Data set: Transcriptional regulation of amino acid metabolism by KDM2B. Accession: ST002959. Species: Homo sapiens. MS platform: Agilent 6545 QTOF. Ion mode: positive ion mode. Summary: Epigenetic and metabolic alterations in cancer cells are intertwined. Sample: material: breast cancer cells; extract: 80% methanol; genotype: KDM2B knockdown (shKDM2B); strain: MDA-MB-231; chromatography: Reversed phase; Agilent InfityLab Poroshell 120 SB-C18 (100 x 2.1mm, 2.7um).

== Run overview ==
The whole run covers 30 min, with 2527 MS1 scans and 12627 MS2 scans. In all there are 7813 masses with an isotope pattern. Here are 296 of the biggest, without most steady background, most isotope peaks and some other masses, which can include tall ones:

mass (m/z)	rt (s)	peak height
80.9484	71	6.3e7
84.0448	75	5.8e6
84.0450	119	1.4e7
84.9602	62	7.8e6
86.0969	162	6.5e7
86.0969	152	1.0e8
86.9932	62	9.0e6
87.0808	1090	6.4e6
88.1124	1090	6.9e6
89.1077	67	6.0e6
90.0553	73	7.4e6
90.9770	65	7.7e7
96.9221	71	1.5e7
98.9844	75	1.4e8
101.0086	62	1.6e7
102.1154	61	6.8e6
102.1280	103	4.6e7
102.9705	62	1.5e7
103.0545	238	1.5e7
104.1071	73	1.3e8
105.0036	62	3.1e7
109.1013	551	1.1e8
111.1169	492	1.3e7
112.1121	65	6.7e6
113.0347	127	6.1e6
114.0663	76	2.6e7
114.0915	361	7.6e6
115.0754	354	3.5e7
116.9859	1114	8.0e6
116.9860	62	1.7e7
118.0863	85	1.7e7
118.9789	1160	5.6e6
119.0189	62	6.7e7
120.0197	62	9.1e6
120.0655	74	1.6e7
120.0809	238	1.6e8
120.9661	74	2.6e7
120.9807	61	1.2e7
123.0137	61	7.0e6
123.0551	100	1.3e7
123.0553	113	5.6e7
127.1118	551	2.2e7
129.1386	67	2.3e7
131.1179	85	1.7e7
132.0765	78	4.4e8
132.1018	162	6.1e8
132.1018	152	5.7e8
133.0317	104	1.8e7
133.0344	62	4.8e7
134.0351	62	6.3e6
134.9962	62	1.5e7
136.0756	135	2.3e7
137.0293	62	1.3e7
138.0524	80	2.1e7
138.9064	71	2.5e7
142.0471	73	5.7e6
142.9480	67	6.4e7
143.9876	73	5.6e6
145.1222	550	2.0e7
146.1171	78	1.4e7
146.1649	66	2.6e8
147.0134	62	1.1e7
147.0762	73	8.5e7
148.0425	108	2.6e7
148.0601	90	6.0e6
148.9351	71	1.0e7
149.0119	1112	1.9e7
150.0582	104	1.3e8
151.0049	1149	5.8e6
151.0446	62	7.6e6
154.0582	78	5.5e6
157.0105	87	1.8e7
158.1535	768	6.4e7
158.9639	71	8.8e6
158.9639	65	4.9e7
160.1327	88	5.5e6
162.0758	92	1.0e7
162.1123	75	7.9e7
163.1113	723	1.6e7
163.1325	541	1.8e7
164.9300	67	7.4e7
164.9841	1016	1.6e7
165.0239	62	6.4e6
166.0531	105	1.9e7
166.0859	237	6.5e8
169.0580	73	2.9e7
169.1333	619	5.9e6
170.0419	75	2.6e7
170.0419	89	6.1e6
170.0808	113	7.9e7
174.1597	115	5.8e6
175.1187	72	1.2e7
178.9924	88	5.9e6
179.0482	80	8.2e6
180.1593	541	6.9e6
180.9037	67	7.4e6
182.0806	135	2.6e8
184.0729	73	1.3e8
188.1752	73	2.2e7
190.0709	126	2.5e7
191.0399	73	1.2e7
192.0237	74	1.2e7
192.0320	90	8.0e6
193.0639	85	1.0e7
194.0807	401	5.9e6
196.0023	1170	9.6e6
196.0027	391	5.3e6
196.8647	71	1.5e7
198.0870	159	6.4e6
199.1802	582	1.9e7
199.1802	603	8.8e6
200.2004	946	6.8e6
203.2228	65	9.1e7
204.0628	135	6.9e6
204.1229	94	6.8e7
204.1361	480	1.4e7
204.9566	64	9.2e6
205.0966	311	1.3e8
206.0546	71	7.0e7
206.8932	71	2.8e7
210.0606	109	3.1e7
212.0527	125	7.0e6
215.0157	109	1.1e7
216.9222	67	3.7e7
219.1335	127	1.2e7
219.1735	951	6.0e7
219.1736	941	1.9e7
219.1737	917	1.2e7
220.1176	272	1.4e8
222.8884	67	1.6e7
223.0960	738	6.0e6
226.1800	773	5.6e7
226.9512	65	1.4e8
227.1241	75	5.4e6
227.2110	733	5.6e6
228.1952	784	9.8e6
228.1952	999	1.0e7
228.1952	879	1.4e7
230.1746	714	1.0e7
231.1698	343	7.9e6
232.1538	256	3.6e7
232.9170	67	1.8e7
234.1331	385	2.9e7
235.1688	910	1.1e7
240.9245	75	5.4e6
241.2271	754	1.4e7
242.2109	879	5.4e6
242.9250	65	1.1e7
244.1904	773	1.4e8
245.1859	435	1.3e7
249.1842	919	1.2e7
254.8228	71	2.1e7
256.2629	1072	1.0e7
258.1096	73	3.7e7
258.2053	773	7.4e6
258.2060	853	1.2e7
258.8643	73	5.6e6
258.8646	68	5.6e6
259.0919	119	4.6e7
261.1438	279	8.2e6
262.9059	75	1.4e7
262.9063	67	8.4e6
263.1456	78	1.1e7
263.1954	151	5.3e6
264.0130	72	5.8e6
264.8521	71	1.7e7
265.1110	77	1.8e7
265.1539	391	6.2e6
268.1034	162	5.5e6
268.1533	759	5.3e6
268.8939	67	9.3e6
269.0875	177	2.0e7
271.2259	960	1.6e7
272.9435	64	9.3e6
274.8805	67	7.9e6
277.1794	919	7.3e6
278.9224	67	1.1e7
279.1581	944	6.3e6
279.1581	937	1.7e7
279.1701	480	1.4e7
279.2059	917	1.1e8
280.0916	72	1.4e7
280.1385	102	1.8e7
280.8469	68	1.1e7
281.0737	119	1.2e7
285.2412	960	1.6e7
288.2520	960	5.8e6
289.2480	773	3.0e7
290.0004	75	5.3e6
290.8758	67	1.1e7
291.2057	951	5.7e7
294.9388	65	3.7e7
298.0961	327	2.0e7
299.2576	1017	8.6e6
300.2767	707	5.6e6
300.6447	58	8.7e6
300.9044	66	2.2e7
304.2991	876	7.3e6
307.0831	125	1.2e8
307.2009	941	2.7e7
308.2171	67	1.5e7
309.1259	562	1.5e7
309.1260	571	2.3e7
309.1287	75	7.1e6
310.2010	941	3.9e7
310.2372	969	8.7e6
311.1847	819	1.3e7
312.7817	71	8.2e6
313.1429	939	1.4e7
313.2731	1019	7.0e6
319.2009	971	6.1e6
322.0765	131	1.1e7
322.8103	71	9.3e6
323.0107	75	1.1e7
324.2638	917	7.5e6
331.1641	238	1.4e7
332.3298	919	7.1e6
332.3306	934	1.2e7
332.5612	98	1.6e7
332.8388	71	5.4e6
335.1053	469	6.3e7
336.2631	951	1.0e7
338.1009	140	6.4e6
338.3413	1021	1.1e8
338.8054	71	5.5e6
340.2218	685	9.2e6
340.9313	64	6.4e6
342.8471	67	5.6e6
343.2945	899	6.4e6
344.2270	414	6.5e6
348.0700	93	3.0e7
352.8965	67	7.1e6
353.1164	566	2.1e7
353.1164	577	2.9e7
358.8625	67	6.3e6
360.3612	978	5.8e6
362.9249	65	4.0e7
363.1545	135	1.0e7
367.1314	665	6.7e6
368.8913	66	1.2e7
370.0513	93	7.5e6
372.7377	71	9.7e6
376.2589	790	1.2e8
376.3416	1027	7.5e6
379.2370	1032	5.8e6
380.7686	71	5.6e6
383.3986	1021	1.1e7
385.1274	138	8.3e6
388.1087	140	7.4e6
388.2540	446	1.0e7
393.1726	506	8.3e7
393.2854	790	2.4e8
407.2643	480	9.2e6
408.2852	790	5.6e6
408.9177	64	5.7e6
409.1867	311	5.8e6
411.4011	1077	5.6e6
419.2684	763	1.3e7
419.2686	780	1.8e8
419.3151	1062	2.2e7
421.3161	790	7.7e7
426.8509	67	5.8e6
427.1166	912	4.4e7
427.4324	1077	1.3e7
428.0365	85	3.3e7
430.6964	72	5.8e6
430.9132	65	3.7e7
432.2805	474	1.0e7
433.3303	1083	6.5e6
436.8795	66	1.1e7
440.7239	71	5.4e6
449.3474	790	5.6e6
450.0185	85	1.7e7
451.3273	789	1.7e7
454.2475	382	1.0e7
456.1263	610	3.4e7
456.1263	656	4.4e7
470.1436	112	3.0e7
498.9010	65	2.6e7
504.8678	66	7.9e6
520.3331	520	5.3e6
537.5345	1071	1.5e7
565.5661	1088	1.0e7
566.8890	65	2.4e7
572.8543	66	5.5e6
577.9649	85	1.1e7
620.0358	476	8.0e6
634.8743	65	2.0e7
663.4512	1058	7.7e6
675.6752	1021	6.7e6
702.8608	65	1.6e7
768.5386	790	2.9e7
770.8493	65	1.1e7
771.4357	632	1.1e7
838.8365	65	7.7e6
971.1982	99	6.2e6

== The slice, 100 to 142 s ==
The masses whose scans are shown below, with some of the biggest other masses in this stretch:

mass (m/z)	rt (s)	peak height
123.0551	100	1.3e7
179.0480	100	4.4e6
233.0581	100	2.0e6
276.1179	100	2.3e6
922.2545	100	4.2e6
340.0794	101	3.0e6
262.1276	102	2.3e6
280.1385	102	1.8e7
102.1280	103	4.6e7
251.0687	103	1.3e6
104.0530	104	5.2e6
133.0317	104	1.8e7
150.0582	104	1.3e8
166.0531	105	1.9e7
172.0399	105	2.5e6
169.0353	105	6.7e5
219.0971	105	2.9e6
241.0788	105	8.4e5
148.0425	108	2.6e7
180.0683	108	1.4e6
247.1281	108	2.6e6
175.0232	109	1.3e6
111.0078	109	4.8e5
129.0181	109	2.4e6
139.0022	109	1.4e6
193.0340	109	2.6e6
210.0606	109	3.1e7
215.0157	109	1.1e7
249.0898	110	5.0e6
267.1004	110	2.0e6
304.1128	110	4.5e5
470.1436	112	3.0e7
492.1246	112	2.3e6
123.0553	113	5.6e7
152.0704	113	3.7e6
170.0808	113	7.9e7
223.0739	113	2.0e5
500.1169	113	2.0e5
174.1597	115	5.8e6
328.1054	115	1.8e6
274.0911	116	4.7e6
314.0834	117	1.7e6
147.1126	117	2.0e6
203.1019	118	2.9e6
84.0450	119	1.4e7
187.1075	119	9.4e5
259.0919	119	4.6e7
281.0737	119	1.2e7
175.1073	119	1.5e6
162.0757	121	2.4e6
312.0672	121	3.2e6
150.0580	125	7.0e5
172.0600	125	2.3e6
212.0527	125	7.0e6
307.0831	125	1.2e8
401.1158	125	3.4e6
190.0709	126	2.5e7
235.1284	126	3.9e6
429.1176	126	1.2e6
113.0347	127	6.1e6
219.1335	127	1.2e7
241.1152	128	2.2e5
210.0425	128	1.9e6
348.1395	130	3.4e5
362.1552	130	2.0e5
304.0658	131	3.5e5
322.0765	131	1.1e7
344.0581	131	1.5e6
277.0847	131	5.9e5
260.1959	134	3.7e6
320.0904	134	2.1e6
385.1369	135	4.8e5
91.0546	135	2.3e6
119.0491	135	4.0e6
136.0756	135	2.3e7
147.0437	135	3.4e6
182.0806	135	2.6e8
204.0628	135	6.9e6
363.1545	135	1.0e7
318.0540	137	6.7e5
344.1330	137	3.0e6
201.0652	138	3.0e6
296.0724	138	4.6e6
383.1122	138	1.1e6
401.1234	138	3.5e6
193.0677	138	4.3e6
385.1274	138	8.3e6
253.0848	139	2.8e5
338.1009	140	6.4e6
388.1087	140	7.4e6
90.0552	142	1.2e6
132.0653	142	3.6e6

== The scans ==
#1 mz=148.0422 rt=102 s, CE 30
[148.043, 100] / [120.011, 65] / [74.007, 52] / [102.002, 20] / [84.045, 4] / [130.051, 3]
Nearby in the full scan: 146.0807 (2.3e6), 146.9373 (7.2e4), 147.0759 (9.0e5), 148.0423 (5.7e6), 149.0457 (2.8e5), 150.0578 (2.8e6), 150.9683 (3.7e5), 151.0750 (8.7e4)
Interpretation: Ion formula C5H10NO2S+; adduct and structure open. Confidence 0.94. Likely class: Carboxylic acids and derivatives.
Peak assignments:
  74.007 C2H4NS+ (C3H6O2 lost)
  84.045 C4H6NO+ (CH4OS lost)
  102.002 C3H4NOS+ (C2H6O lost)
  120.011 C3H6NO2S+ (C2H4 lost)
  148.043 precursor

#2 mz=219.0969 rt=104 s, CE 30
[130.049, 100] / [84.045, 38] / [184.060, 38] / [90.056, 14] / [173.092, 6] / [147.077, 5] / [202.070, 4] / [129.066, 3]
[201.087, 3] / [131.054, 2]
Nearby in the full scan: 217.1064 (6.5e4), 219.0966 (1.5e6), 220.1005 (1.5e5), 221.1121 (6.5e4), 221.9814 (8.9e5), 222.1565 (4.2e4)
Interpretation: Likely formula C8H14N2O5 ([M+H]+, ion C8H15N2O5+). Confidence 0.98. Likely class: Carboxylic acids and derivatives.
Peak assignments:
  84.045 C4H6NO+ (C4H9NO4 lost)
  90.056 C3H8NO2+ (C5H7NO3 lost)
  130.049 C5H8NO3+ (C3H7NO2 lost)
  147.077 C5H11N2O3+ (C3H4O2 lost)
  173.092 C7H13N2O3+ (CH2O2 lost)
  184.060 C8H10NO4+ (H2O + NH3 lost)
Ranked candidates for C8H14N2O5 [M+H]+:
  0.49 N-lactoylglutamine, CC(O)C(=O)NC(CCC(N)=O)C(=O)O
  0.51 none of these

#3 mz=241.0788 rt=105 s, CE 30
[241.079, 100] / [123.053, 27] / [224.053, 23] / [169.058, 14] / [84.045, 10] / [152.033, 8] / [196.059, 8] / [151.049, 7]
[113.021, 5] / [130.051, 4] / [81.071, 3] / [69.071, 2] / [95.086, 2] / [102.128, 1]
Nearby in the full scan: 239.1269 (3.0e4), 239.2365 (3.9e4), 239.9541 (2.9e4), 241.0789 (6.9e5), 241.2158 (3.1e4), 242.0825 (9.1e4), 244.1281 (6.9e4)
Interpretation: Comes out with scan 2, and together they fit one molecule, C8H14N2O5, as [M+H]+ there and [M+Na]+ here. [M+Na]+ of C8H14N2O5; best candidate, uncertain: N-lactoylglutamine, CC(O)C(=O)NC(CCC(N)=O)C(=O)O. Confidence 0.67. Likely class: Carboxylic acids and derivatives.
Peak assignments:
  69.071 C5H9+ (C3H5N2NaO5 lost)
  81.071 C6H9+ (C2H5N2NaO5 lost)
  84.045 C4H6NO+ (C4H8NNaO4 lost)
  95.086 C7H11+ (CH3N2NaO5 lost)
  113.021 C3H6NaO3+ (C5H8N2O2 lost)
  123.053 C4H8N2NaO+ (C4H6O4 lost)
  130.051 C5H8NO3+ (C3H6NNaO2 lost)
  151.049 C5H8N2NaO2+ (C3H6O3 lost)
  152.033 C5H7NNaO3+ (C3H7NO2 lost)
  196.059 C7H11NNaO4+ (CH3NO lost)
  224.053 C8H11NNaO5+ (NH3 lost)
  241.079 precursor
Ranked candidates for C8H14N2O5 [M+Na]+:
  0.67 N-lactoylglutamine, CC(O)C(=O)NC(CCC(N)=O)C(=O)O
  0.33 none of these

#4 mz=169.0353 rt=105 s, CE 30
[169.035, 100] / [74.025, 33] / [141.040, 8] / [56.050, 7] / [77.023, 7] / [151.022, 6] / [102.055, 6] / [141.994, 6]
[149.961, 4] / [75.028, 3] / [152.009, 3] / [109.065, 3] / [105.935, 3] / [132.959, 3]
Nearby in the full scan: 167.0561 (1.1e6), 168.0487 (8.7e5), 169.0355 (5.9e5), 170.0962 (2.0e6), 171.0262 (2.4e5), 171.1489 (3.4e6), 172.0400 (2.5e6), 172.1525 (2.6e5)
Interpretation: Likely formula C5H4N4O3 ([M+H]+, ion C5H5N4O3+). Confidence 0.94.
Peak assignments:
  74.025 C2H4NO2+ (C3HN3O lost)
  141.040 C4H5N4O2+ (CO lost)
  169.035 precursor
Ranked candidates for C5H4N4O3 [M+H]+:
  0.16 Uric acid, O=c1[nH]c(=O)c2[nH]c(O)nc2[nH]1
  0.84 none of these

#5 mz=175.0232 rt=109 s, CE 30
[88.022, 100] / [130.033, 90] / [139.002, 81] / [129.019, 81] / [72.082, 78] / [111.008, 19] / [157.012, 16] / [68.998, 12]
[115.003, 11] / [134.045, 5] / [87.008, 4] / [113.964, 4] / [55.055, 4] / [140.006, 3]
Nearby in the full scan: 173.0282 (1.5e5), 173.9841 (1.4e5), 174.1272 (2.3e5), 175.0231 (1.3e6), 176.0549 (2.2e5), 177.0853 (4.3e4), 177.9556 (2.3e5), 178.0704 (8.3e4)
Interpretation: Ion formula C6H7O6+; adduct and structure open. May be an in-source fragment. Some main peaks are unassigned, so the spectrum may be mixed.

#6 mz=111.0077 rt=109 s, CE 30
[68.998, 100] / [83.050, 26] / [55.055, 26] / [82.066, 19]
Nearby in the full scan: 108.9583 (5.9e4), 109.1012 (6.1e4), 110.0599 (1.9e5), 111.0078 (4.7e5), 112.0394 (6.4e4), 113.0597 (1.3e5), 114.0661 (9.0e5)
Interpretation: Ion formula C5H3O3+; adduct and structure open. May be an in-source fragment. Confidence 0.97.
Peak assignments:
  68.998 C3HO2+ (C2H2O lost)

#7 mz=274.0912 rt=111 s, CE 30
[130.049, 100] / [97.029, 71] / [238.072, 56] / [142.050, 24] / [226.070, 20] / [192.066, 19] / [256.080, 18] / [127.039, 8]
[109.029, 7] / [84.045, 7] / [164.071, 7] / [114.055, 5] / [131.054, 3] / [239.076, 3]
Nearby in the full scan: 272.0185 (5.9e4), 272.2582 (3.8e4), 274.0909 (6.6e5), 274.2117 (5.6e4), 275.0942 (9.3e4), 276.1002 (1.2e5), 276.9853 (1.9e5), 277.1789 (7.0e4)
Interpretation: Ion formula C11H16NO7+; adduct and structure open. Confidence 0.99. Likely class: Carboxylic acids and derivatives.
Peak assignments:
  84.045 C4H6NO+ (C7H10O6 lost)
  97.029 C5H5O2+ (C6H11NO5 lost)
  109.029 C6H5O2+ (C5H11NO5 lost)
  114.055 C5H8NO2+ (C6H8O5 lost)
  127.039 C6H7O3+ (C5H9NO4 lost)
  130.049 C5H8NO3+ (C6H8O4 lost)
  142.050 C6H8NO3+ (C5H8O4 lost)
  164.071 C9H10NO2+ (C2H6O5 lost)
  192.066 C10H10NO3+
  238.072 C11H12NO5+ (2 H2O lost)
Ranked candidates for C11H17NO8 [M+H-H2O]+:
  0.12 N-Fructosyl pyroglutamate, O=C(O)C1CCC(=O)N1CC1(O)OC(CO)C(O)C1O
  0.07 O=C(O)C1CCC(=O)N1CC1(O)OCC(O)C(O)C1O
  0.04 O=C(CN1C(=O)CCC1C(=O)O)C(O)C(O)C(O)CO
  0.77 none of these

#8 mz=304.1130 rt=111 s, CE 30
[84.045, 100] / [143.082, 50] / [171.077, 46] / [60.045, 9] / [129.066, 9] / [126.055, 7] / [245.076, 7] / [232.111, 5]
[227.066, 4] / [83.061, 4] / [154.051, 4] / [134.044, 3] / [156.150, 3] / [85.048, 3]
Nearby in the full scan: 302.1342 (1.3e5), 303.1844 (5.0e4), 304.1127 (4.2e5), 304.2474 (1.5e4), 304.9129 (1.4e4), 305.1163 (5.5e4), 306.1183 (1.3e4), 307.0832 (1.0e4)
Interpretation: Likely formula C11H17N3O7 ([M+H]+, ion C11H18N3O7+). Confidence 0.99. Likely class: Carboxylic acids and derivatives.
Peak assignments:
  60.045 C2H6NO+
  84.045 C4H6NO+
  126.055 C6H8NO2+ (C5H10N2O5 lost)
  129.066 C5H9N2O2+ (C6H9NO5 lost)
  143.082 C6H11N2O2+ (C5H7NO5 lost)
  171.077 C7H11N2O3+ (C4H7NO4 lost)
Ranked candidates for C11H17N3O7 [M+H]+:
  0.16 CC(=O)NC(CCC(N)=O)C(=O)NC(CC(=O)O)C(=O)O (in silico)
  0.05 CC(=O)NC(=O)CCC(N)C(=O)NC(CC(=O)O)C(=O)O (in silico)
  0.79 none of these

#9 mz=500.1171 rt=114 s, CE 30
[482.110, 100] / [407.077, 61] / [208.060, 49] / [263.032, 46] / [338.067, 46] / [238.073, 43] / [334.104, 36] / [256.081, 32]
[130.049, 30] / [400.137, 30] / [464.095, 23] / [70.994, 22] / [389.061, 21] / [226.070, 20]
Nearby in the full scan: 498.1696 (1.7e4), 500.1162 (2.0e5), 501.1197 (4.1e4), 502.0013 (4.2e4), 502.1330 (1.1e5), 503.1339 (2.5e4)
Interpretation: Losses from the precursor: H2O to 482.110, C6H10O5 to 338.067.

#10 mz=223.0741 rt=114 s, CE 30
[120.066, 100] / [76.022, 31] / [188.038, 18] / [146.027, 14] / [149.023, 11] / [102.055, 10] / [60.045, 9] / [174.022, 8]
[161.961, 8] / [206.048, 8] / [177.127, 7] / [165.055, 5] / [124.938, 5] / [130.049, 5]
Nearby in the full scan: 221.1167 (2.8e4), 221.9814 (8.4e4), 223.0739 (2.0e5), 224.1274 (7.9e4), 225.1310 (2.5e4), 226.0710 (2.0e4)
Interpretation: Likely formula C7H14N2O4S ([M+H]+, ion C7H15N2O4S+). Confidence 1.00. Likely class: Carboxylic acids and derivatives.
Peak assignments:
  60.045 C2H6NO+ (C5H9NO3S lost)
  76.022 C2H6NS+ (C5H9NO4 lost)
  102.055 C4H8NO2+ (C3H7NO2S lost)
  120.066 C4H10NO3+ (C3H5NOS lost)
  130.049 C5H8NO3+ (C2H7NOS lost)
  146.027 C5H8NO2S+ (C2H7NO2 lost)
  174.022 C6H8NO3S+
  188.038 C7H10NO3S+ (H2O + NH3 lost)
  206.048 C7H12NO4S+ (NH3 lost)
Ranked candidates for C7H14N2O4S [M+H]+:
  0.12 COC(=O)C(CO)NC(=O)C(N)CS (in silico)
  0.06 Cys-Thr, CC(O)C(NC(=O)C(N)CS)C(=O)O
  0.82 none of these

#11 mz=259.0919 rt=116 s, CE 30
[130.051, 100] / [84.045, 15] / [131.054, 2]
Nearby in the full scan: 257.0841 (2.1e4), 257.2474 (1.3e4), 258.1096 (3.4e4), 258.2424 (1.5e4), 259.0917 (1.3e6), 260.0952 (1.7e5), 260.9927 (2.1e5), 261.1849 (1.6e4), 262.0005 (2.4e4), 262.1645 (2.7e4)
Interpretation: Ion formula C10H15N2O6+; adduct and structure open. Confidence 1.00. Likely class: Carboxylic acids and derivatives.
Peak assignments:
  84.045 C4H6NO+ (C6H9NO5 lost)
  130.051 C5H8NO3+ (C5H7NO3 lost)

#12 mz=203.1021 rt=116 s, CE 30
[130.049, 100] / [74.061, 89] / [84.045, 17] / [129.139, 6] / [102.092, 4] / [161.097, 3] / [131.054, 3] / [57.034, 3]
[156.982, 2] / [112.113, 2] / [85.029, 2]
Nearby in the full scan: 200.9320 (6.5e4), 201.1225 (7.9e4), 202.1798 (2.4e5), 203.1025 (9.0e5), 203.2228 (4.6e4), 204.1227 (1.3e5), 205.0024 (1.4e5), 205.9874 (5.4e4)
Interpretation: Ion formula C8H15N2O4+; adduct and structure open. Confidence 0.99. Likely class: Carboxylic acids and derivatives.
Peak assignments:
  74.061 C3H8NO+ (C5H7NO3 lost)
  84.045 C4H6NO+ (C4H9NO3 lost)
  102.092 C5H12NO+ (C3H3NO3 lost)
  130.049 C5H8NO3+ (C3H7NO lost)

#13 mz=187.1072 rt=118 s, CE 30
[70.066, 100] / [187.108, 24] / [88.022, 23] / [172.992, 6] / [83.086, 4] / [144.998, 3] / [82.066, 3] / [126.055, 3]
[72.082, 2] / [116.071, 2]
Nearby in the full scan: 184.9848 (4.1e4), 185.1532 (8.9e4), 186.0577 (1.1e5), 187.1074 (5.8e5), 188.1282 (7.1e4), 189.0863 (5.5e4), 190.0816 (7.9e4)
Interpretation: Ion formula C8H15N2O3+; adduct and structure open. This ion alone may not settle the call. Confidence 0.93.
Peak assignments:
  70.066 C4H8N+ (C4H7NO3 lost)
  187.108 precursor

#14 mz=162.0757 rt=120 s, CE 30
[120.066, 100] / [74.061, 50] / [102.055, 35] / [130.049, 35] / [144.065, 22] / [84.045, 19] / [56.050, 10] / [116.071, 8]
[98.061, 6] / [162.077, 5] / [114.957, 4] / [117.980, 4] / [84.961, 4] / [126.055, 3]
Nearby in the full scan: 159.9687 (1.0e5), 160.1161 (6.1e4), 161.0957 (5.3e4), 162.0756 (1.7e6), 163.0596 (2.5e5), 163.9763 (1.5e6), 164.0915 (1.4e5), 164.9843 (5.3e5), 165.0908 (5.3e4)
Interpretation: Likely formula C6H11NO4 ([M+H]+, ion C6H12NO4+). Confidence 0.97. Likely class: Carboxylic acids and derivatives.
Peak assignments:
  56.050 C3H6N+ (C3H6O4 lost)
  74.061 C3H8NO+ (C3H4O3 lost)
  84.045 C4H6NO+ (C2H6O3 lost)
  98.061 C5H8NO+ (CH2O2 + H2O lost)
  102.055 C4H8NO2+ (C2H4O2 lost)
  116.071 C5H10NO2+ (CH2O2 lost)
  120.066 C4H10NO3+ (C2H2O lost)
  130.049 C5H8NO3+ (CH4O lost)
  144.065 C6H10NO3+ (H2O lost)
  162.077 precursor
Ranked candidates for C6H11NO4 [M+H]+:
  0.34 N-acetyl-threonine, CC(=O)NC(C(=O)O)C(C)O
  0.66 none of these

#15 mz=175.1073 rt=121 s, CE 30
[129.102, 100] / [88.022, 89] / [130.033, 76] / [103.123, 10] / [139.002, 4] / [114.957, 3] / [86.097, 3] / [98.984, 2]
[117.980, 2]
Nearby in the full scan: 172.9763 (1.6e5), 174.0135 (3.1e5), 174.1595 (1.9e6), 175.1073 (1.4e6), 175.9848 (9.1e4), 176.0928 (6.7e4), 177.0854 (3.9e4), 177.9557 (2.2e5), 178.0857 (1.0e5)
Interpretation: Ion formula C7H15N2O3+; adduct and structure open. Some main peaks are unassigned, so the spectrum may be mixed.

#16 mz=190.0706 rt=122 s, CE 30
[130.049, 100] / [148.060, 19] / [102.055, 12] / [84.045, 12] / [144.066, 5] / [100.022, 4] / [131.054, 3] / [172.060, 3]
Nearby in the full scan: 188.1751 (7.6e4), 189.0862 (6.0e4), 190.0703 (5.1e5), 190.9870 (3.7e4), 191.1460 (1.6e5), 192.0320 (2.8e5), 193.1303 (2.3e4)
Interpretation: Ion formula C7H12NO5+; adduct and structure open. Confidence 0.98. Likely class: Carboxylic acids and derivatives. This ion alone may not settle the call.
Peak assignments:
  84.045 C4H6NO+ (C3H6O4 lost)
  102.055 C4H8NO2+ (C3H4O3 lost)
  130.049 C5H8NO3+ (C2H4O2 lost)
  144.066 C6H10NO3+ (CH2O2 lost)

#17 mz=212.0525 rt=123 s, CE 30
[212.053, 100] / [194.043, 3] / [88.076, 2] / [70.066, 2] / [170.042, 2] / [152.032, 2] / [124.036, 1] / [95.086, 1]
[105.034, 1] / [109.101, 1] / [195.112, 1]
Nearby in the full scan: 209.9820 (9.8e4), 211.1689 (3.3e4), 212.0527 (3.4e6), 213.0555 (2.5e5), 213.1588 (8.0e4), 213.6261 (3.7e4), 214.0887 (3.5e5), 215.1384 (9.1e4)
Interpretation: Appears at about the same time as scan 16, and together they fit one molecule, C7H11NO5, as [M+H]+ there and [M+Na]+ here. The ion is then C7H11NNaO5+.
Peak assignments:
  70.066 C4H8N+ (C3H3NaO5 lost)
  88.076 C4H10NO+ (C3HNaO4 lost)
  105.034 C7H5O+
  124.036 C4H7NNaO2+ (C3H4O3 lost)
  152.032 C5H7NNaO3+ (C2H4O2 lost)
  194.043 C7H9NNaO4+ (H2O lost)
  212.053 precursor

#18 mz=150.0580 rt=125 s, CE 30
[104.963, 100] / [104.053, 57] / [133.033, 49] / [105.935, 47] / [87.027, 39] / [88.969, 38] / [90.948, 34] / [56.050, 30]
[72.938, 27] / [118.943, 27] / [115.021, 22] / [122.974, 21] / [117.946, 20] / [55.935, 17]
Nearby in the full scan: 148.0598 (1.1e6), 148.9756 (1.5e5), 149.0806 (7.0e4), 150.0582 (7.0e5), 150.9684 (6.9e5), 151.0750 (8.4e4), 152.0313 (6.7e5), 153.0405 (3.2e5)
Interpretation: Ion formula C5H12NO2S+; adduct and structure open. Some main peaks are unassigned, so the spectrum may be mixed.

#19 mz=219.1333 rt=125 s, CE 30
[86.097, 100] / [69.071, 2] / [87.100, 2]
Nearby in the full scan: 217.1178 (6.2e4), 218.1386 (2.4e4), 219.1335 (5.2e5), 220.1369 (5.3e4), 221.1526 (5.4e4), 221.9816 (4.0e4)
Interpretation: Likely formula C9H18N2O4 ([M+H]+, ion C9H19N2O4+). Confidence 1.00. Likely class: Carboxylic acids and derivatives.
Peak assignments:
  86.097 C5H12N+ (C4H7NO4 lost)
Ranked candidates for C9H18N2O4 [M+H]+:
  0.17 isoleucylserine, CCC(C)C(N)C(=O)NC(CO)C(=O)O
  0.83 none of these

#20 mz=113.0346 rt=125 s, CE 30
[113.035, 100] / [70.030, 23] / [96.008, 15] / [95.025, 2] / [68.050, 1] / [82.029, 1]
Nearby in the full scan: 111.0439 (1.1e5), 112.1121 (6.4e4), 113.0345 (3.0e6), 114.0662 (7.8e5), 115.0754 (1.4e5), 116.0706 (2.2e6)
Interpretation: Ion formula C4H5N2O2+; adduct and structure open. Confidence 1.00. Likely class: Diazines.
Peak assignments:
  70.030 C3H4NO+ (HNCO lost)
  95.025 C4H3N2O+ (H2O lost)
  96.008 C4H2NO2+ (NH3 lost)
  113.035 precursor

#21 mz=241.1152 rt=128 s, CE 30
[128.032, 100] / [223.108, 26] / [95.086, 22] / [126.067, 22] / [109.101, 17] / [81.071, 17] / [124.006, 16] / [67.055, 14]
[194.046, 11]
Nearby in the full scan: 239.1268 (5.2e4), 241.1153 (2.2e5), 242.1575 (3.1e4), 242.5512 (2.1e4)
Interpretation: Likely formula C9H18N2O4 ([M+Na]+, ion C9H18N2NaO4+). Confidence 0.93. Likely class: Carboxylic acids and derivatives. This ion alone may not settle the call.
Peak assignments:
  67.055 C5H7+ (C4H11N2NaO4 lost)
  81.071 C6H9+ (C3H9N2NaO4 lost)
  95.086 C7H11+ (C2H7N2NaO4 lost)
  109.101 C8H13+ (CH5N2NaO4 lost)
  128.032 C3H7NNaO3+ (C6H11NO lost)

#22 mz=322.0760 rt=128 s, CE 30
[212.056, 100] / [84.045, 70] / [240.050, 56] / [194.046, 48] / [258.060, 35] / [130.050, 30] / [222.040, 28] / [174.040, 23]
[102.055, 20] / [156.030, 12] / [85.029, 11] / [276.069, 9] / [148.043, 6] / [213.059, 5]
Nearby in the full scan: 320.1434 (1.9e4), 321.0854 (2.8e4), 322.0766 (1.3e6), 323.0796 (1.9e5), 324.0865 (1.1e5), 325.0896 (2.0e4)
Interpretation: Likely formula C11H15NO10 ([M+H]+, ion C11H16NO10+). Confidence 0.99. Likely class: Carboxylic acids and derivatives.
Peak assignments:
  84.045 C4H6NO+
  85.029 C4H5O2+
  102.055 C4H8NO2+
  130.050 C5H8NO3+ (C6H8O7 lost)
  156.030 C6H6NO4+ (C5H10O6 lost)
  174.040 C6H8NO5+ (C5H8O5 lost)
  194.046 C9H8NO4+
  212.056 C9H10NO5+ (C2H6O5 lost)
  222.040 C10H8NO5+

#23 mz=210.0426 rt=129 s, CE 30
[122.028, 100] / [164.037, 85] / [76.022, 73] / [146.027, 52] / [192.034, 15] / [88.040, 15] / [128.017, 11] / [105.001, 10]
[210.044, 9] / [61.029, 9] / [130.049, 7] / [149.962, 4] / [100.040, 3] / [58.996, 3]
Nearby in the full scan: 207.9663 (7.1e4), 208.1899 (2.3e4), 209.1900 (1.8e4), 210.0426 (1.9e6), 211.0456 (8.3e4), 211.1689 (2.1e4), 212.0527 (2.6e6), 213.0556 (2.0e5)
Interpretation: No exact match. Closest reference: N-acetyl-l-cysteine, CC(=O)NC(CS)C(=O)O ([M+H]+ 164.0376), shifted by +46.0055 (+CH2O2). (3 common, 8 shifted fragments) Likely C6H11NO5S, observed as [M+H]+. Treat the relationship as a lead only.
Peak assignments:
  58.996 C2H3S+ (C4H9NO5 lost)
  76.022 C2H6NS+ (C4H6O5 lost)
  88.040 C3H6NO2+ (C3H6O3S lost)
  105.001 C3H5O2S+ (C3H7NO3 lost)
  122.028 C3H8NO2S+ (C3H4O3 lost)
  146.027 C5H8NO2S+ (CH2O2 + H2O lost)
  164.037 C5H10NO3S+ (CH2O2 lost)
  192.034 C6H10NO4S+ (H2O lost)
  210.044 precursor

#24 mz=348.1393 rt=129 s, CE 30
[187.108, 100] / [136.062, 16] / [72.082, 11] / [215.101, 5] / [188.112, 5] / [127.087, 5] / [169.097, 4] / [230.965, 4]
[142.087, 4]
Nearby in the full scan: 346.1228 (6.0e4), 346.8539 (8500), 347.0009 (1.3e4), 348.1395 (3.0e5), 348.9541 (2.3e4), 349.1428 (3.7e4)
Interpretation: Likely formula C13H21N3O8 ([M+H]+, ion C13H22N3O8+). Confidence 0.99. Likely class: Polypeptides.
Peak assignments:
  72.082 C4H10N+
  127.087 C6H11N2O+
  169.097 C8H13N2O2+ (C5H9NO6 lost)
  187.108 C8H15N2O3+ (C5H7NO5 lost)
Ranked candidates for C13H21N3O8 [M+H]+:
  0.44 Asp-Val-Asp, CC(C)C(NC(=O)C(N)CC(=O)O)C(=O)NC(CC(=O)O)C(=O)O
  0.56 none of these

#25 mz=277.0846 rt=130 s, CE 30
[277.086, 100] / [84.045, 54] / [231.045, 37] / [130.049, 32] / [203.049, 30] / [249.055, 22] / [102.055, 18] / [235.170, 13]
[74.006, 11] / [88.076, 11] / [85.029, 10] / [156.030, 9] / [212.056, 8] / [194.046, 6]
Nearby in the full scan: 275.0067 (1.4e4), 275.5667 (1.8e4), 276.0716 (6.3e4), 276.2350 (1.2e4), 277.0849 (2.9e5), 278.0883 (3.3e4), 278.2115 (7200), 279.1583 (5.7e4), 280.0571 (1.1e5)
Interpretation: Ion formula C10H17N2O5S+; adduct and structure open. This ion alone may not settle the call. Confidence 0.92.
Peak assignments:
  74.006 C2H4NS+
  84.045 C4H6NO+ (C6H11NO4S lost)
  85.029 C4H5O2+ (C6H12N2O3S lost)
  88.076 C4H10NO+ (C6H7NO4S lost)
  102.055 C4H8NO2+ (C6H9NO3S lost)
  130.049 C5H8NO3+ (C5H9NO2S lost)
  156.030 C6H6NO4+ (C4H11NOS lost)
  194.046 C9H8NO4+
  203.049 C7H11N2O3S+ (C3H6O2 lost)
  212.056 C9H10NO5+
  231.045 C8H11N2O4S+ (C2H6O lost)
  249.055 C8H13N2O5S+ (C2H4 lost)
  277.086 precursor

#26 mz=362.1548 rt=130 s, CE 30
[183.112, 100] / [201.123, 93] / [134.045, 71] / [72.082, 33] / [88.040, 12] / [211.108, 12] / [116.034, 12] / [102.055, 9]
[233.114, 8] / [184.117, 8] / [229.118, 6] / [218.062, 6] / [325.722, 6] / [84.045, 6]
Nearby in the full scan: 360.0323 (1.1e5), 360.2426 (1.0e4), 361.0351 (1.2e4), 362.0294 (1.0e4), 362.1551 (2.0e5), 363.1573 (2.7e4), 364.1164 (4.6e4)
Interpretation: Ion formula probably C14H24N3O8+. The call may need more than this one scan.

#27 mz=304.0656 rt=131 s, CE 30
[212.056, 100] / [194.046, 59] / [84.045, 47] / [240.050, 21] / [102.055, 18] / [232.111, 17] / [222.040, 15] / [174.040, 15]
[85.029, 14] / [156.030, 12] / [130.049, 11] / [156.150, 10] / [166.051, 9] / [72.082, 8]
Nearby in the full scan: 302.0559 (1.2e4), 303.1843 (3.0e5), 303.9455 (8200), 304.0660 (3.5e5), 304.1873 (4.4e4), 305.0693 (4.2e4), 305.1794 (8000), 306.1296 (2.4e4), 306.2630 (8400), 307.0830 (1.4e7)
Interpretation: Elutes with scan 22, and the two masses fit one molecule, C11H15NO10, as [M+H]+ there and [M+H-H2O]+ here. The ion is then C11H14NO9+.
Peak assignments:
  72.082 C4H10N+
  84.045 C4H6NO+
  85.029 C4H5O2+
  102.055 C4H8NO2+
  130.049 C5H8NO3+ (C6H6O6 lost)
  156.030 C6H6NO4+ (C5H8O5 lost)
  166.051 C8H8NO3+ (C3H6O6 lost)
  174.040 C6H8NO5+ (C5H6O4 lost)
  194.046 C9H8NO4+ (C2H6O5 lost)
  212.056 C9H10NO5+ (C2H4O4 lost)
  222.040 C10H8NO5+
Ranked candidates:
  0.17 O=C(O)CCC(C(=O)O)N1C(=O)CC(O)(CC(=O)O)C1=O as [M+H]+
  0.07 O=C(O)CCC(NC(=O)CC(O)(CC(=O)O)C(=O)O)C(=O)O as [M+H-H2O]+
  0.76 none of these

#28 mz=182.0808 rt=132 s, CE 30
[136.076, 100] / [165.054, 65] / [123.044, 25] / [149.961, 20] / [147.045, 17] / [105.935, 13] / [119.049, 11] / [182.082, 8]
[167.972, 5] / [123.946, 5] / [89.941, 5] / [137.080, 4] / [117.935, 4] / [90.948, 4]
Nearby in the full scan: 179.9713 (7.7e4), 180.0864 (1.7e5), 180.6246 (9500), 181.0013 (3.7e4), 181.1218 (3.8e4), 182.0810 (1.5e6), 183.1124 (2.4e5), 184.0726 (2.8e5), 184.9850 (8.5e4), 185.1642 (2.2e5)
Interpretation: [M+H]+ of C9H11NO3: Tyrosine, NC(Cc1ccc(O)cc1)C(=O)O. Confidence 1.00. Likely class: Carboxylic acids and derivatives.
Peak assignments:
  119.049 C8H7O+ (CH5NO2 lost)
  123.044 C7H7O2+ (C2H5NO lost)
  136.076 C8H10NO+ tyrosine immonium
  147.045 C9H7O2+ (H2O + NH3 lost)
  165.054 C9H9O3+ (NH3 lost)
  182.082 precursor
Ranked candidates for C9H11NO3 [M+H]+:
  1.00 Tyrosine, NC(Cc1ccc(O)cc1)C(=O)O
  0.00 none of these

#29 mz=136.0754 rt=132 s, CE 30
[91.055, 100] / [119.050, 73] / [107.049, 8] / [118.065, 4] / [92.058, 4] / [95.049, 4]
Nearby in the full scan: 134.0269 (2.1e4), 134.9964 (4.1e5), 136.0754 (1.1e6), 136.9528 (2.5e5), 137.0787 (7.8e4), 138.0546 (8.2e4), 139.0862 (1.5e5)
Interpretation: Comes out with scan 28, which has this ion among its fragments, so it may be a piece formed before the scan. From this scan alone: Ion formula C8H10NO+; adduct and structure open. May be an in-source fragment. Confidence 1.00.
Peak assignments:
  91.055 C7H7+ (CH3NO lost)
  107.049 C7H7O+ (CH3N lost)
  118.065 C8H8N+ (H2O lost)
  119.050 C8H7O+ (NH3 lost)

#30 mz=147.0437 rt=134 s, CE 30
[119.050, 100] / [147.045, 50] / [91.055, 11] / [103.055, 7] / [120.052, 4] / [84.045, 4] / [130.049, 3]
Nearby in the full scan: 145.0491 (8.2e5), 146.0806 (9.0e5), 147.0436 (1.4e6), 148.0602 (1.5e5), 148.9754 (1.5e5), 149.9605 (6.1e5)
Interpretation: Ion formula C9H7O2+; adduct and structure open. May be an in-source fragment. Confidence 1.00.
Peak assignments:
  91.055 C7H7+ (C2O2 lost)
  103.055 C8H7+ (CO2 lost)
  119.050 C8H7O+ (CO lost)
  147.045 precursor

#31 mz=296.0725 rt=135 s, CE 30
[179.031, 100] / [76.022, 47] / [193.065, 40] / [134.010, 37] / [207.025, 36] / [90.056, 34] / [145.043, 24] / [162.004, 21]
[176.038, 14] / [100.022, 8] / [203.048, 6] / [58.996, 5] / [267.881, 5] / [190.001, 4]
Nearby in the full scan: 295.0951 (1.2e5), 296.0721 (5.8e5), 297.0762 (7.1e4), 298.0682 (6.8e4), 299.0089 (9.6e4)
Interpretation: Tentatively Cys-Cys-Ala, CC(NC(=O)C(CS)NC(=O)C(N)CS)C(=O)O or a related isomer (C9H17N3O4S2, [M+H]+). Confidence 0.61. Likely class: Carboxylic acids and derivatives.
Peak assignments:
  58.996 C2H3S+
  76.022 C2H6NS+
  90.056 C3H8NO2+
  100.022 C4H6NS+ (C5H12N2O4S lost)
  134.010 C4H8NS2+ (C5H10N2O4 lost)
  145.043 C5H9N2OS+ (C4H9NO3S lost)
  162.004 C5H8NOS2+ (C4H10N2O3 lost)
  176.038 C6H10NO3S+ (C3H8N2OS lost)
  179.031 C5H11N2OS2+ (C4H7NO3 lost)
  190.001 C6H8NO2S2+ (C3H10N2O2 lost)
  193.065 C6H13N2O3S+ (C3H5NOS lost)
  203.048 C7H11N2O3S+ (C2H7NOS lost)

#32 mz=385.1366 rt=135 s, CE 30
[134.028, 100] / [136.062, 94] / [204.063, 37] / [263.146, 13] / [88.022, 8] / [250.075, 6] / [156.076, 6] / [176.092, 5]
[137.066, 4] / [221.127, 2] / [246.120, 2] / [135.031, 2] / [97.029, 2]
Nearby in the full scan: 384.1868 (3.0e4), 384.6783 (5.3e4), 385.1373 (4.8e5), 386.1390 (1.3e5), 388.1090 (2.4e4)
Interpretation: Comes out with scan 28, and the two masses fit one molecule, C9H11NO3, as [M+H]+ there and [2M+Na]+ here. So this ion is probably C18H22N2NaO6+.

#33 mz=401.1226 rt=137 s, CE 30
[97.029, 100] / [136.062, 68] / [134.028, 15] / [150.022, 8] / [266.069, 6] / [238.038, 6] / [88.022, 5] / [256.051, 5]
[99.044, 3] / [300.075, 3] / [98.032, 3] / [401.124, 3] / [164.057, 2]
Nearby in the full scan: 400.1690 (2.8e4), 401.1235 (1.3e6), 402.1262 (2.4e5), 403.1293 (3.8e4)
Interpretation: [M+H]+ of C14H20N6O6S; best candidate, uncertain: Nc1ncnc2c1ncn2C1OC(CS(=O)CCC(N)C(=O)O)C(O)C1O. Confidence 0.64. Likely class: 5'-deoxyribonucleosides.
Peak assignments:
  88.022 C3H6NS+
  97.029 C5H5O2+
  134.028 C4H8NO2S+
  136.062 C5H6N5+
  150.022 C4H8NO3S+
  256.051 C8H10N5O3S+ (C6H11NO3 lost)
  266.069 C9H16NO6S+ (C5H5N5 lost)
  401.124 precursor
Ranked candidates for C14H20N6O6S [M+H]+:
  0.64 Nc1ncnc2c1ncn2C1OC(CS(=O)CCC(N)C(=O)O)C(O)C1O
  0.36 none of these

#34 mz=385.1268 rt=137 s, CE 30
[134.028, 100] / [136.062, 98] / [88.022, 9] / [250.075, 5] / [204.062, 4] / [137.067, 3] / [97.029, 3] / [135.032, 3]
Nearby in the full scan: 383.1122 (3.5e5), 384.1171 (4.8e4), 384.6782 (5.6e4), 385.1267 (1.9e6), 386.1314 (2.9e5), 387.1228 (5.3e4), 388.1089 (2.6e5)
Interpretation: S-adenosylhomocysteine, C14H20N6O5S, [M+H]+, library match (level 2). SMILES Nc1ncnc2c1ncn2C1OC(CSCCC(N)C(=O)O)C(O)C1O. (Nucleosides, nucleotides, and analogues > 5-deoxyribonucleosides).
Peak assignments:
  88.022 C3H6NS+
  97.029 C5H5O2+
  134.028 C4H8NO2S+
  136.062 C5H6N5+ protonated adenine
  250.075 C9H16NO5S+ (C5H5N5 lost)

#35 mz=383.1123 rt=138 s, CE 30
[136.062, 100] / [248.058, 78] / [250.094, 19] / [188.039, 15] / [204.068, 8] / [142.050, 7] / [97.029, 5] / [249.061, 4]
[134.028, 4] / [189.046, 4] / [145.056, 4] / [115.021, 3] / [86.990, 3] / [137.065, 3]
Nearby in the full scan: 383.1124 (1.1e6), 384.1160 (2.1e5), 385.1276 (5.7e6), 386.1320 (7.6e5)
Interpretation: Likely formula C14H18N6O5S ([M+H]+, ion C14H19N6O5S+). Confidence 0.83. Likely class: 5'-deoxyribonucleosides.
Peak assignments:
  97.029 C5H5O2+
  136.062 C5H6N5+
  142.050 C6H8NO3+
  188.039 C7H10NO3S+ (C7H9N5O2 lost)
  250.094 C10H12N5O3+ (C4H7NO2S lost)

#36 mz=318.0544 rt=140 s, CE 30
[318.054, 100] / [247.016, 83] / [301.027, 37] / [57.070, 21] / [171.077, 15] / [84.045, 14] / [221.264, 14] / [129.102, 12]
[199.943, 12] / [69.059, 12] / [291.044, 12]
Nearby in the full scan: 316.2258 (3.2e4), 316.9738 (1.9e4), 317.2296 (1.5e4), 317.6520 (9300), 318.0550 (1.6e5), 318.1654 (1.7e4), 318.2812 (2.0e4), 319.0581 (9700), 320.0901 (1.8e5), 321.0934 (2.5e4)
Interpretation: Appears at about the same time as scan 31, and the two masses fit one molecule, C9H17N3O4S2, as [M+H]+ there and [M+Na]+ here. From this scan alone: By mass alone: 57.070 C4H9+.

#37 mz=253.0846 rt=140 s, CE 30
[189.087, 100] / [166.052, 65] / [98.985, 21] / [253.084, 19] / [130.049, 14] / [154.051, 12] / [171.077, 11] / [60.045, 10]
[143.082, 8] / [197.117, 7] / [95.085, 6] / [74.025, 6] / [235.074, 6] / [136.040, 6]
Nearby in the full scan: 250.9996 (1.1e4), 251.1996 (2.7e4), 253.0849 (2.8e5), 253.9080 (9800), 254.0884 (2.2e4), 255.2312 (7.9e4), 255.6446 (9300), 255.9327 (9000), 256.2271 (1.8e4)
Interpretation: Likely formula C8H16N2O5S ([M+H]+, ion C8H17N2O5S+). Confidence 0.98. Likely class: Carboxylic acids and derivatives.
Peak assignments:
  60.045 C2H6NO+ (C6H11NO4S lost)
  74.025 C2H4NO2+ (C6H13NO3S lost)
  95.085 C7H11+ (CH6N2O5S lost)
  130.049 C5H8NO3+ (C3H9NO2S lost)
  136.040 C7H6NO2+
  143.082 C6H11N2O2+ (C2H6O3S lost)
  154.051 C7H8NO3+
  171.077 C7H11N2O3+
  189.087 C7H13N2O4+ (CH4OS lost)
  253.084 precursor

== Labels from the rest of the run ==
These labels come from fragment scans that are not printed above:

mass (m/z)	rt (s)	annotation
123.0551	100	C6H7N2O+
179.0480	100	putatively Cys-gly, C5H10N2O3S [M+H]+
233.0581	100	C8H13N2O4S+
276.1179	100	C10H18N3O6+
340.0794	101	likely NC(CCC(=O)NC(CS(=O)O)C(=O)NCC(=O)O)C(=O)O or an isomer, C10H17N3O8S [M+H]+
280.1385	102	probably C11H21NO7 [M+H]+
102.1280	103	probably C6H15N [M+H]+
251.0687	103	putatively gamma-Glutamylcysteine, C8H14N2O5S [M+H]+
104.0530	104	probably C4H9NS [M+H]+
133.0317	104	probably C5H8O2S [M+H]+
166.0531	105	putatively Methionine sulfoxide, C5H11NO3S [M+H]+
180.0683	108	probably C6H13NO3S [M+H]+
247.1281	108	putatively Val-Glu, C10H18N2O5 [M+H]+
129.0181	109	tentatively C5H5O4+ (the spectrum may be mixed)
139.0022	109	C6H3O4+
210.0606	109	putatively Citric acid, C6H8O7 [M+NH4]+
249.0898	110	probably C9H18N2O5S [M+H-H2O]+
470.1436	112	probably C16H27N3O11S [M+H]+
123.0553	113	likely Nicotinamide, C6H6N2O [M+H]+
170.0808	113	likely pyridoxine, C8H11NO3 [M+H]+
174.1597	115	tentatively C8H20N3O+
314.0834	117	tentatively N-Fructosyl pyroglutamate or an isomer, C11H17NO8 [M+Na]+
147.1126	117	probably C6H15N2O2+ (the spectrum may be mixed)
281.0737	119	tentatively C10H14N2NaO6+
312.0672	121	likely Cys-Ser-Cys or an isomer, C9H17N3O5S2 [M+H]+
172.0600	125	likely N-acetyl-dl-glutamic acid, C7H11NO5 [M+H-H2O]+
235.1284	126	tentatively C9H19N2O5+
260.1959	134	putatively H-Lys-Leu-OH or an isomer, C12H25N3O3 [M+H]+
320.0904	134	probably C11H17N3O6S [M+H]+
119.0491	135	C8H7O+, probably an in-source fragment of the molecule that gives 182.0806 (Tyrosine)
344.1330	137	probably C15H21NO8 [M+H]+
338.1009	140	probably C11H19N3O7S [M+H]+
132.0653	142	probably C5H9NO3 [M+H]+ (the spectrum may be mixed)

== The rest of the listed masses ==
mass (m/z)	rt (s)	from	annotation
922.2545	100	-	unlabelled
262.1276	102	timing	probably [M+H-H2O]+ of the molecule that gives 280.1385 (C11H21NO7)
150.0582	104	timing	probably [M+NH4]+ of the molecule that gives 133.0317 (C5H8O2S)
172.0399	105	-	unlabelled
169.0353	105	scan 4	probably C5H4N4O3 [M+H]+
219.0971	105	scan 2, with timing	probably [M+H]+ of the molecule that gives 241.0788 (tentatively N-lactoylglutamine)
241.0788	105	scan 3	tentatively N-lactoylglutamine, C8H14N2O5 [M+Na]+
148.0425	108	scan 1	C5H10NO2S+
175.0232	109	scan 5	probably C6H7O6+ (the spectrum may be mixed)
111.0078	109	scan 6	probably C5H3O3+
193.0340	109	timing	probably [M+H]+ of the molecule that gives 210.0606 (putatively Citric acid)
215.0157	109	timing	probably [M+Na]+ of the molecule that gives 210.0606 (putatively Citric acid)
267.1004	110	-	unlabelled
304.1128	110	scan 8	probably C11H17N3O7 [M+H]+
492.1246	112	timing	probably [M+Na]+ of the molecule that gives 470.1436 (C16H27N3O11S)
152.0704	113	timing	probably [M+H-H2O]+ of the molecule that gives 170.0808 (likely pyridoxine)
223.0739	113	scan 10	probably C7H14N2O4S [M+H]+
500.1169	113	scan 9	unlabelled
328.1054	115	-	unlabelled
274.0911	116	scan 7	C11H16NO7+
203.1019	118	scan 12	C8H15N2O4+
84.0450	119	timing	probably an in-source fragment of the molecule that gives 259.0919 (C10H15N2O6+)
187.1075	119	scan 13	probably C8H15N2O3+
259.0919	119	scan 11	C10H15N2O6+
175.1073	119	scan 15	probably C7H15N2O3+ (the spectrum may be mixed)
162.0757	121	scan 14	probably C6H11NO4 [M+H]+
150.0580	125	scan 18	probably C5H12NO2S+ (the spectrum may be mixed)
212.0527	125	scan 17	C7H11NNaO5+
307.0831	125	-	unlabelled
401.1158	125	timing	probably [2M+Na]+ of the molecule that gives 172.0600 (likely N-acetyl-dl-glutamic acid)
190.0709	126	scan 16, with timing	probably [M+H]+ of the molecule that gives 172.0600 (likely N-acetyl-dl-glutamic acid)
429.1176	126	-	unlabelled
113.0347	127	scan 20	C4H5N2O2+
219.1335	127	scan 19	probably C9H18N2O4 [M+H]+
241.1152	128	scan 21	probably C9H18N2O4 [M+Na]+
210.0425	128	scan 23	probably C6H11NO5S [M+H]+
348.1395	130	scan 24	probably C13H21N3O8 [M+H]+
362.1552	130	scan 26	tentatively C14H24N3O8+
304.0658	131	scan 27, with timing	probably [M+H-H2O]+ of the molecule that gives 322.0765 (C11H15NO10)
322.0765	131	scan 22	probably C11H15NO10 [M+H]+
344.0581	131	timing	probably [M+Na]+ of the molecule that gives 322.0765 (C11H15NO10)
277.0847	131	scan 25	probably C10H17N2O5S+
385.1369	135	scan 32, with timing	probably [2M+Na]+ of the molecule that gives 182.0806 (Tyrosine)
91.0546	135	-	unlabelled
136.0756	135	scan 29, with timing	C8H10NO+, probably an in-source fragment of the molecule that gives 182.0806 (Tyrosine)
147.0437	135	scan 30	C9H7O2+
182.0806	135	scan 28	Tyrosine, C9H11NO3 [M+H]+
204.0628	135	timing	probably [M+Na]+ of the molecule that gives 182.0806 (Tyrosine)
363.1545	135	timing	probably [2M+H]+ of the molecule that gives 182.0806 (Tyrosine)
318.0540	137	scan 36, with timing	probably [M+Na]+ of the molecule that gives 296.0724 (tentatively Cys-Cys-Ala or an isomer)
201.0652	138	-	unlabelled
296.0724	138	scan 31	tentatively Cys-Cys-Ala or an isomer, C9H17N3O4S2 [M+H]+
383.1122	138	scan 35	probably C14H18N6O5S [M+H]+
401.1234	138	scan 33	tentatively Nc1ncnc2c1ncn2C1OC(CS(=O)CCC(N)C(=O)O)C(O)C1O, C14H20N6O6S [M+H]+
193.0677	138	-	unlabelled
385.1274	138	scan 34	putatively S-adenosylhomocysteine, C14H20N6O5S [M+H]+
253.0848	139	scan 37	probably C8H16N2O5S [M+H]+
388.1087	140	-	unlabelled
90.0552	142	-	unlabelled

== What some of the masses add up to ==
- At 102 s, 2 masses probably come from one molecule, C11H21NO7: 280.1385 [M+H]+ and 262.1276 [M+H-H2O]+.
- At 104 s, 2 masses probably come from one molecule, C5H8O2S: 133.0317 [M+H]+ and 150.0582 [M+NH4]+.
- At 105 s, 2 masses probably come from one molecule, tentatively N-lactoylglutamine (C8H14N2O5): 241.0788 [M+Na]+ and 219.0971 [M+H]+.
- At 109 s, 3 masses probably come from one molecule, putatively Citric acid (C6H8O7): 210.0606 [M+NH4]+, 193.0340 [M+H]+ and 215.0157 [M+Na]+.
- At 112 s, 2 masses probably come from one molecule, C16H27N3O11S: 470.1436 [M+H]+ and 492.1246 [M+Na]+.
- At 113 s, 2 masses probably come from one molecule, likely pyridoxine (C8H11NO3): 170.0808 [M+H]+ and 152.0704 [M+H-H2O]+.
- At 125 s, 3 masses probably come from one molecule, likely N-acetyl-dl-glutamic acid (C7H11NO5): 172.0600 [M+H-H2O]+, 190.0709 [M+H]+ and 401.1158 [2M+Na]+.
- At 131 s, 3 masses probably come from one molecule, C11H15NO10: 322.0765 [M+H]+, 344.0581 [M+Na]+ and 304.0658 [M+H-H2O]+.
- At 135 s, 6 masses probably come from one molecule, Tyrosine (C9H11NO3): 182.0806 [M+H]+, 204.0628 [M+Na]+, 363.1545 [2M+H]+, 385.1369 [2M+Na]+, 119.0491 fragment and 136.0756 fragment.
- At 138 s, 2 masses probably come from one molecule, tentatively Cys-Cys-Ala or an isomer (C9H17N3O4S2): 296.0724 [M+H]+ and 318.0540 [M+Na]+.